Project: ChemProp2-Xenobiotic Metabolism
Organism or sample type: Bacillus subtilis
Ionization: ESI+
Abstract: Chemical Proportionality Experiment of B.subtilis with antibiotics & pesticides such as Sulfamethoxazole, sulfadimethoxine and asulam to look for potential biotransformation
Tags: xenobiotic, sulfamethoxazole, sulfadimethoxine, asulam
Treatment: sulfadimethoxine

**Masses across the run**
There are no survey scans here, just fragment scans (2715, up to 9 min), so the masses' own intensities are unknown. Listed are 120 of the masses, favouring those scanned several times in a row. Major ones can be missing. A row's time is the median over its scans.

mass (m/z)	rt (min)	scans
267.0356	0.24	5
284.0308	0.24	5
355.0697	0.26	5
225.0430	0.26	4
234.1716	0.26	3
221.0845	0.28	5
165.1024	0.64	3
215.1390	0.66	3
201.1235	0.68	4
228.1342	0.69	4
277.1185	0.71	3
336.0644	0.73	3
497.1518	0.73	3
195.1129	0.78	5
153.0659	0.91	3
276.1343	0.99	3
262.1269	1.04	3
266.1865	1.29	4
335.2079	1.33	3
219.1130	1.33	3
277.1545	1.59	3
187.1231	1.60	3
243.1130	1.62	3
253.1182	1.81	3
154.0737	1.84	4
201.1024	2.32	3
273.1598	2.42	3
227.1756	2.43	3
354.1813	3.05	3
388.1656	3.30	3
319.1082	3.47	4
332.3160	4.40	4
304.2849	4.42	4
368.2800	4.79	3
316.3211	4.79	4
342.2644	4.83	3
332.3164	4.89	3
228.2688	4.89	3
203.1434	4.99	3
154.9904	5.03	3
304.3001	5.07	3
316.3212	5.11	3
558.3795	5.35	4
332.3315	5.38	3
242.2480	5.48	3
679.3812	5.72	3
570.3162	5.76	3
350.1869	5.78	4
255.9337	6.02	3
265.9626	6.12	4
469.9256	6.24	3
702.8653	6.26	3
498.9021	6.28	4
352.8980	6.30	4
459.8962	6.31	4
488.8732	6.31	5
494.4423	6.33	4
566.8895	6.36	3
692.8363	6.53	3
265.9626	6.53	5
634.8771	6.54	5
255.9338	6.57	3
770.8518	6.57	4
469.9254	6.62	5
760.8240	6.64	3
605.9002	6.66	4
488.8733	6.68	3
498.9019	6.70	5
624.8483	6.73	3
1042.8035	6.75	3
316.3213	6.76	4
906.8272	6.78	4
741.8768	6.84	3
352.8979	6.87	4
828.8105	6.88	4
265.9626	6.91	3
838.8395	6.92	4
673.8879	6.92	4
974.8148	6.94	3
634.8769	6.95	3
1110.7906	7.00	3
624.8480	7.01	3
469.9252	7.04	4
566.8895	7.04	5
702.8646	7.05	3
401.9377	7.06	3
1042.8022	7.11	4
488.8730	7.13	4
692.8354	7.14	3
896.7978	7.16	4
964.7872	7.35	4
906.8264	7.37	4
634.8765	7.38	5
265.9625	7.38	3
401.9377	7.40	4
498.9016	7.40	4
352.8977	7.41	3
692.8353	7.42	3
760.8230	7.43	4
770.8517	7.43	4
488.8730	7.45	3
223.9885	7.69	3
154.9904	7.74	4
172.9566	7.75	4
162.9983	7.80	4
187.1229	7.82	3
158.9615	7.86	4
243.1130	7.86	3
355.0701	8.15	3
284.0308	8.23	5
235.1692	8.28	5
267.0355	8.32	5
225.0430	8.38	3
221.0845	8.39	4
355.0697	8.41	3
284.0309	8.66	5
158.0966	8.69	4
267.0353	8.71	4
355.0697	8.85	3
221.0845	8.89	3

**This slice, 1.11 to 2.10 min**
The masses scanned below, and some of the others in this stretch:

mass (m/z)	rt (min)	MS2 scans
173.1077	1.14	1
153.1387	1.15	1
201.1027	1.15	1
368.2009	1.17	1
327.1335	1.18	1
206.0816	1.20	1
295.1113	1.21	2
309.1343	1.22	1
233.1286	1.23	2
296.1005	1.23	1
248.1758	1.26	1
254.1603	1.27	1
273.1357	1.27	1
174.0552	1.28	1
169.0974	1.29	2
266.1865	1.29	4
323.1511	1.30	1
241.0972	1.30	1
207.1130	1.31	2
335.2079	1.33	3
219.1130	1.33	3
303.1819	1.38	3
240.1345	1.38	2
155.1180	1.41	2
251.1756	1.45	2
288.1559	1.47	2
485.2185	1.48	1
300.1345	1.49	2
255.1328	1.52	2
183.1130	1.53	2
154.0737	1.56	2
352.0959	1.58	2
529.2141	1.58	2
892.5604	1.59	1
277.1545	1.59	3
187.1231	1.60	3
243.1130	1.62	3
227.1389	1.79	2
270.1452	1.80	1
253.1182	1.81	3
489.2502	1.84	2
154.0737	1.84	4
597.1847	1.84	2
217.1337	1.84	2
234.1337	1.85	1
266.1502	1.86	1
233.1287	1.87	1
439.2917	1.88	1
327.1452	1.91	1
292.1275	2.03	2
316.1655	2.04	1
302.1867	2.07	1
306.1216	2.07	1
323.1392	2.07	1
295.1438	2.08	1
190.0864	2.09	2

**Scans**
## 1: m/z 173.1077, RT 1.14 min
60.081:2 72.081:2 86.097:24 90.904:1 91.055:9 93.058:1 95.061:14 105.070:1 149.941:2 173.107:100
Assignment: Composition C11H13N2+; not identified further.

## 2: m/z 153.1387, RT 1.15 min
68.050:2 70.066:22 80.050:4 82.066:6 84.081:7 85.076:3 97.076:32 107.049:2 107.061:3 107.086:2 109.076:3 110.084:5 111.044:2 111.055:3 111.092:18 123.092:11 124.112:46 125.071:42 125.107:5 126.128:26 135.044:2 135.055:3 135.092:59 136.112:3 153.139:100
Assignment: Composition C9H17N2+; not identified further.
Annotated peaks: 68.050: C4H6N+; 70.066: C4H8N+; 80.050: C5H6N+; 82.066: C5H8N+; 84.081: C5H10N+; 85.076: C4H9N2+; 97.076: C5H9N2+; 109.076: C6H9N2+; 111.092: C6H11N2+; 123.092: C7H11N2+; 124.112: C8H14N+; 125.107: C7H13N2+; 126.128: C8H16N+; 136.112: C9H14N+; 153.139: C9H17N2+ (precursor)

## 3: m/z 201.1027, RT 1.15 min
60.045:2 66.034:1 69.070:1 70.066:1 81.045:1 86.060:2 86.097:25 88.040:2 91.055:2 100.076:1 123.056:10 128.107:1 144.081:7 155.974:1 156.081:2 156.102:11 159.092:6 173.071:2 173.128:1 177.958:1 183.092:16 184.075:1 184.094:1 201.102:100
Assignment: Composition C12H13N2O+; not identified further.
Annotated peaks: 60.045: C2H6NO+; 69.070: C5H9+; 81.045: C4H5N2+; 86.060: C4H8NO+; 91.055: C7H7+; 123.056: C6H7N2O+; 144.081: C10H10N+; 156.081: C11H10N+; 159.092: C10H11N2+; 173.071: C10H9N2O+; 183.092: C12H11N2+; 201.102: C12H13N2O+ (precursor)

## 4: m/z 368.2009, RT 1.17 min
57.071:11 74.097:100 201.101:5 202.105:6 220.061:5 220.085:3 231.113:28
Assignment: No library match. Candidate ion formulas, none certain: C18H30N3O3S+ 0.21. By mass alone: 74.097 C4H12N+.

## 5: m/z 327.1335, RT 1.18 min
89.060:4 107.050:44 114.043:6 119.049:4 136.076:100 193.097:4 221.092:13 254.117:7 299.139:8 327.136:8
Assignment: [M+H]+ of C18H18N2O4; probably O=C1NC(Cc2ccc(O)cc2)C(=O)NC1Cc1ccc(O)cc1 or a near isomer. Class: Carboxylic acids and derivatives.
Annotated peaks: 107.050: C7H7O+; 119.049: C8H7O+; 136.076: C8H10NO+; 221.092: C11H13N2O3+; 254.117: C16H16NO2+; 299.139: C17H19N2O3+; 327.136: C18H19N2O4+ (precursor)

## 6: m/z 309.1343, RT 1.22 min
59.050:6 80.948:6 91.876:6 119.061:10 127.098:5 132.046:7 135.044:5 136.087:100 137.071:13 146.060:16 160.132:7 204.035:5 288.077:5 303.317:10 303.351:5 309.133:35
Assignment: C17H17N4O2+; most likely C17H16N4O2 as [M+H]+. No structure assigned.
Annotated peaks: 59.050: C3H7O+; 119.061: C7H7N2+; 127.098: C5H11N4+; 132.046: C8H6NO+; 135.044: C8H7O2+; 136.087: C7H10N3+; 137.071: C7H9N2O+; 146.060: C9H8NO+; 309.133: C17H17N4O2+ (precursor)

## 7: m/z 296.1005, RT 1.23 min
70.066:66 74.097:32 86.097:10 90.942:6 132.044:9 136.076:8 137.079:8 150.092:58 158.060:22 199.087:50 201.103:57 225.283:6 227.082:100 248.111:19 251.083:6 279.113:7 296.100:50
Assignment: C14H15N3NaO3+; most likely C14H15N3O3 as [M+Na]+. No structure assigned. Another ion of the same compound would help confirm this.
Annotated peaks: 70.066: C4H8N+; 132.044: C8H6NO+; 136.076: C8H10NO+; 150.092: C9H12NO+; 158.060: C10H8NO+; 199.087: C12H11N2O+; 201.103: C12H13N2O+; 227.082: C13H11N2O2+; 296.100: C14H15N3NaO3+ (precursor)

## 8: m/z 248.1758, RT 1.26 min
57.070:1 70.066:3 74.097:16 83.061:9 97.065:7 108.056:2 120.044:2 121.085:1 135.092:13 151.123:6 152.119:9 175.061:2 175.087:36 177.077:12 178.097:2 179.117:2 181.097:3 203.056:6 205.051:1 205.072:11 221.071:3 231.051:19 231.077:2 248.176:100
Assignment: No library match. Formula: undetermined. By mass alone: 152.119 C8H14N3+, 151.123 C9H15N2+, 135.092 C8H11N2+, 97.065 C6H9O+, 70.066 C4H8N+.

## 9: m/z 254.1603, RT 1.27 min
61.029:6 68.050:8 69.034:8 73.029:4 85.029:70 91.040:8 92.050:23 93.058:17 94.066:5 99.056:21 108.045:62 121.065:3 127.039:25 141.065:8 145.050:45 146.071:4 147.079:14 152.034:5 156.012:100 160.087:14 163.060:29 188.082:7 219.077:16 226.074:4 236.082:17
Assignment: Composition C10H24NO6+; not identified further.

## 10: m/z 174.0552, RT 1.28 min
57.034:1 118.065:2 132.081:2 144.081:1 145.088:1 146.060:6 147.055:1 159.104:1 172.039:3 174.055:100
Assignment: Tentative composition C10H8NO2+.

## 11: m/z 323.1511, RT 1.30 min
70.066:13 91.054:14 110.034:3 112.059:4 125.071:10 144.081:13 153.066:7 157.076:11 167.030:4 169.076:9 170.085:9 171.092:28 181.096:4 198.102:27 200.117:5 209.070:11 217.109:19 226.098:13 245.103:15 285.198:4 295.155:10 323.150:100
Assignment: Tentative composition C18H19N4O2+.
Annotated peaks: 70.066: C4H8N+; 91.054: C7H7+; 110.034: C4H4N3O+; 125.071: C6H9N2O+; 144.081: C10H10N+; 153.066: C7H9N2O2+; 157.076: C10H9N2+; 169.076: C11H9N2+; 170.085: C11H10N2+•; 171.092: C11H11N2+; 198.102: C12H12N3+; 209.070: C13H9N2O+; 217.109: C11H13N4O+; 226.098: C13H12N3O+; 245.103: C12H13N4O2+; 323.150: C18H19N4O2+ (precursor)

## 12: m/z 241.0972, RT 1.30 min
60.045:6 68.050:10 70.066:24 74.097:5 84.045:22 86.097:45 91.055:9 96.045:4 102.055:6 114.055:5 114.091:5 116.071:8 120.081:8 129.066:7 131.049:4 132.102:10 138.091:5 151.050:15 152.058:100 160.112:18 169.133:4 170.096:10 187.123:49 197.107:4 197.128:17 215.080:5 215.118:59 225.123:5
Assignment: Tentative composition C14H13N2O2+. Another ion of the same compound would help confirm this.

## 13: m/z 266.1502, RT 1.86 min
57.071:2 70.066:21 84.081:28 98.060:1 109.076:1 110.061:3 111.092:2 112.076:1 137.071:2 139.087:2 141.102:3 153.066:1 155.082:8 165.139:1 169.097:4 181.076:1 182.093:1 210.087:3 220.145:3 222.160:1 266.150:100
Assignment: Composition C13H20N3O3+; not identified further.
Annotated peaks: 57.071: C4H9+; 70.066: C4H8N+; 84.081: C5H10N+; 98.060: C5H8NO+; 110.061: C6H8NO+; 111.092: C6H11N2+; 137.071: C7H9N2O+; 139.087: C7H11N2O+; 141.102: C7H13N2O+; 153.066: C7H9N2O2+; 155.082: C7H11N2O2+; 169.097: C8H13N2O2+; 181.076: C12H9N2+; 182.093: C8H12N3O2+; 210.087: C9H12N3O3+; 220.145: C12H18N3O+; 222.160: C12H20N3O+; 266.150: C13H20N3O3+ (precursor)

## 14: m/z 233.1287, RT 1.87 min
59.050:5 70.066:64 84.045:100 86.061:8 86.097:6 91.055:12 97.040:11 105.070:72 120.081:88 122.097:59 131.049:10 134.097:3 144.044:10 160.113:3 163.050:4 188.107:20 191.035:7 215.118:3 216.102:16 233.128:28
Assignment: C13H17N2O2+; most likely C13H16N2O2 as [M+H]+. No structure assigned.
Annotated peaks: 59.050: C3H7O+; 70.066: C4H8N+; 84.045: C4H6NO+; 86.061: C4H8NO+; 86.097: C5H12N+; 91.055: C7H7+; 97.040: C4H5N2O+; 105.070: C8H9+; 120.081: C8H10N+; 122.097: C8H12N+; 131.049: C9H7O+; 144.044: C9H6NO+; 188.107: C12H14NO+; 216.102: C13H14NO2+; 233.128: C13H17N2O2+ (precursor)

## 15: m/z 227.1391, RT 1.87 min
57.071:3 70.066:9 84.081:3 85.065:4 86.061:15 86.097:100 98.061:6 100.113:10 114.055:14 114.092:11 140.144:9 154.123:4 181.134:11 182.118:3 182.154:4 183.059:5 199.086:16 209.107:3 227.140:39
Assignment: C11H19N2O3+; most likely C11H18N2O3 as [M+H]+. No structure assigned. Class: Carboxylic acids and derivatives.
Candidates for C11H18N2O3 [M+H]+, with the chance of each: cyclo(L-Leu-L-4-Hyp), CC(C)CC1NC(=O)C2CC(O)CN2C1=O 15%; CC(C)CC1NC(=O)C2C(O)CCN2C1=O 11%; CCC(C)C1NC(=O)C2CC(O)CN2C1=O 6%; CCC(C)C1NC(=O)C2C(O)CCN2C1=O 4%; CC(C)CC1N=C(O)C2CCC(O)N2C1=O 3%; none of these 61%
Annotated peaks: 70.066: C4H8N+; 85.065: C5H9O+; 86.061: C4H8NO+; 86.097: C5H12N+; 98.061: C5H8NO+; 100.113: C6H14N+; 114.055: C5H8NO2+; 114.092: C6H12NO+; 140.144: C9H18N+; 181.134: C10H17N2O+; 227.140: C11H19N2O3+ (precursor)

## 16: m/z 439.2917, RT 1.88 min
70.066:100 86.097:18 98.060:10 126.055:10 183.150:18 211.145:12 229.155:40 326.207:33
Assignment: C22H39N4O5+; most likely C22H38N4O5 as [M+H]+. No structure assigned. Class: Polypeptides.
Candidates for C22H38N4O5 [M+H]+, with the chance of each: CC(C)CC(N)C(=O)N1CCCC1C(=O)N1CCCC1C(=O)NC(CC(C)C)C(=O)O 4%; CCC(C)C(NC(=O)C1CCCN1C(=O)C1CCCN1C(=O)C(N)CC(C)C)C(=O)O (in silico) 4%; CCC(C)C(N)C(=O)N1CCCC1C(=O)N1CCCC1C(=O)NC(C(=O)O)C(C)CC (in silico) 3%; CCC(C)C(N)C(=O)N1CCCC1C(=O)N1CCCC1C(=O)NC(CC(C)C)C(=O)O (in silico) 3%; none of these 86%
Annotated peaks: 70.066: C4H8N+; 86.097: C5H12N+; 98.060: C5H8NO+; 126.055: C6H8NO2+; 183.150: C10H19N2O+; 211.145: C11H19N2O2+; 229.155: C11H21N2O3+; 326.207: C16H28N3O4+

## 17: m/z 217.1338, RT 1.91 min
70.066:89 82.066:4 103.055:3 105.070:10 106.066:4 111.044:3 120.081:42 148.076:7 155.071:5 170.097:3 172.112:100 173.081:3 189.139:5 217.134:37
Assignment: Composition C13H17N2O+; not identified further. Possibly formed in the source.
Annotated peaks: 70.066: C4H8N+; 82.066: C5H8N+; 105.070: C8H9+; 120.081: C8H10N+; 148.076: C9H10NO+; 172.112: C12H14N+; 189.139: C12H17N2+; 217.134: C13H17N2O+ (precursor)

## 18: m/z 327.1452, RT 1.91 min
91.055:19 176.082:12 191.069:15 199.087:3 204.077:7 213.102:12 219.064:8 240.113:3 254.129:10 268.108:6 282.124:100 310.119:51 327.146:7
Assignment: C17H19N4O3+; most likely C17H18N4O3 as [M+H]+. No structure assigned.
Annotated peaks: 91.055: C7H7+; 176.082: C9H10N3O+; 191.069: C9H9N3O2+•; 204.077: C10H10N3O2+; 213.102: C13H13N2O+; 254.129: C15H16N3O+; 268.108: C15H14N3O2+; 282.124: C16H16N3O2+; 310.119: C17H16N3O3+; 327.146: C17H19N4O3+ (precursor)

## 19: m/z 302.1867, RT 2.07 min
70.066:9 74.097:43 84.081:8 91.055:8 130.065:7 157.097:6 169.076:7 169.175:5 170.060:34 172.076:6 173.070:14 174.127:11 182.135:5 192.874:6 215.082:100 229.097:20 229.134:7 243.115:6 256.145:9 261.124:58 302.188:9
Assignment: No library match. Formula: undetermined. By mass alone: 172.076 C11H10NO+, 157.097 C7H13N2O2+, 91.055 C7H7+, 84.081 C5H10N+, 74.097 C4H12N+, 70.066 C4H8N+.

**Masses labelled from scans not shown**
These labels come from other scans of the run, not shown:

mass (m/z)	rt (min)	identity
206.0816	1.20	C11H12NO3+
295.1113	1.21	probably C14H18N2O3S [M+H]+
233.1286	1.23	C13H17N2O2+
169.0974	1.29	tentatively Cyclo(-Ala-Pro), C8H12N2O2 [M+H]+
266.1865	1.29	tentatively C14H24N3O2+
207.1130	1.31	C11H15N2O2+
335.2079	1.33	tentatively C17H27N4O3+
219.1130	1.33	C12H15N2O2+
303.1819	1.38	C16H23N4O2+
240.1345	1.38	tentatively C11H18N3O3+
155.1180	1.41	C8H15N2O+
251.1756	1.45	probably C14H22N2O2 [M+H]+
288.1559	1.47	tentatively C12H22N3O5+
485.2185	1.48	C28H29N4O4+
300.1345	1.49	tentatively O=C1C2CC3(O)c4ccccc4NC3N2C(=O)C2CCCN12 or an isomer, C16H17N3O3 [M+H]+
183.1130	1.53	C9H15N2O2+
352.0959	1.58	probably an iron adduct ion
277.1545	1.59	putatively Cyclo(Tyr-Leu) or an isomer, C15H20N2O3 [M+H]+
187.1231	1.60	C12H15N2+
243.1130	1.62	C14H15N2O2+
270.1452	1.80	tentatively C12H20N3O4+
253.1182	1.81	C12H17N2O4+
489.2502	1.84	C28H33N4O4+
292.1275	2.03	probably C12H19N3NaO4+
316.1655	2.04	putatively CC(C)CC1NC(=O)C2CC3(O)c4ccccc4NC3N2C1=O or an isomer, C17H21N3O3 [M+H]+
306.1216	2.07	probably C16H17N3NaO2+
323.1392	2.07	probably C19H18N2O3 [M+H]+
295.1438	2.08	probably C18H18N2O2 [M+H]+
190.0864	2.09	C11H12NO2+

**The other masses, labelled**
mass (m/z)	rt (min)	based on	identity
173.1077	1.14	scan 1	probably C11H13N2+
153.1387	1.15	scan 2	C9H17N2+
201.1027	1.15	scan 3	C12H13N2O+
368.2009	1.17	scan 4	unlabelled
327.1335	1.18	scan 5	likely O=C1NC(Cc2ccc(O)cc2)C(=O)NC1Cc1ccc(O)cc1 or an isomer, C18H18N2O4 [M+H]+
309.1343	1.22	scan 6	probably C17H16N4O2 [M+H]+
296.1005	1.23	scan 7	probably C14H15N3O3 [M+Na]+
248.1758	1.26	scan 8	unlabelled
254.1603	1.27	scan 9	probably C10H24NO6+
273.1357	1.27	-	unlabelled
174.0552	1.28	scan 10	tentatively C10H8NO2+
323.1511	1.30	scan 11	tentatively C18H19N4O2+
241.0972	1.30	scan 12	tentatively C14H13N2O2+
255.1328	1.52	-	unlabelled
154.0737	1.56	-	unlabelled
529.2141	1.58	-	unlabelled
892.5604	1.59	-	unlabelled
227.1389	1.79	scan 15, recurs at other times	probably C11H18N2O3 [M+H]+ (perhaps background, or a peak's tail)
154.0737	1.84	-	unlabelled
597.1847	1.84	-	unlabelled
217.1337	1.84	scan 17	C13H17N2O+
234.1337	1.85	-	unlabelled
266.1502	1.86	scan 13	C13H20N3O3+
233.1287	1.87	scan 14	probably C13H16N2O2 [M+H]+
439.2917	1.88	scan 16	probably C22H38N4O5 [M+H]+
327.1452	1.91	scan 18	probably C17H18N4O3 [M+H]+
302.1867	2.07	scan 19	unlabelled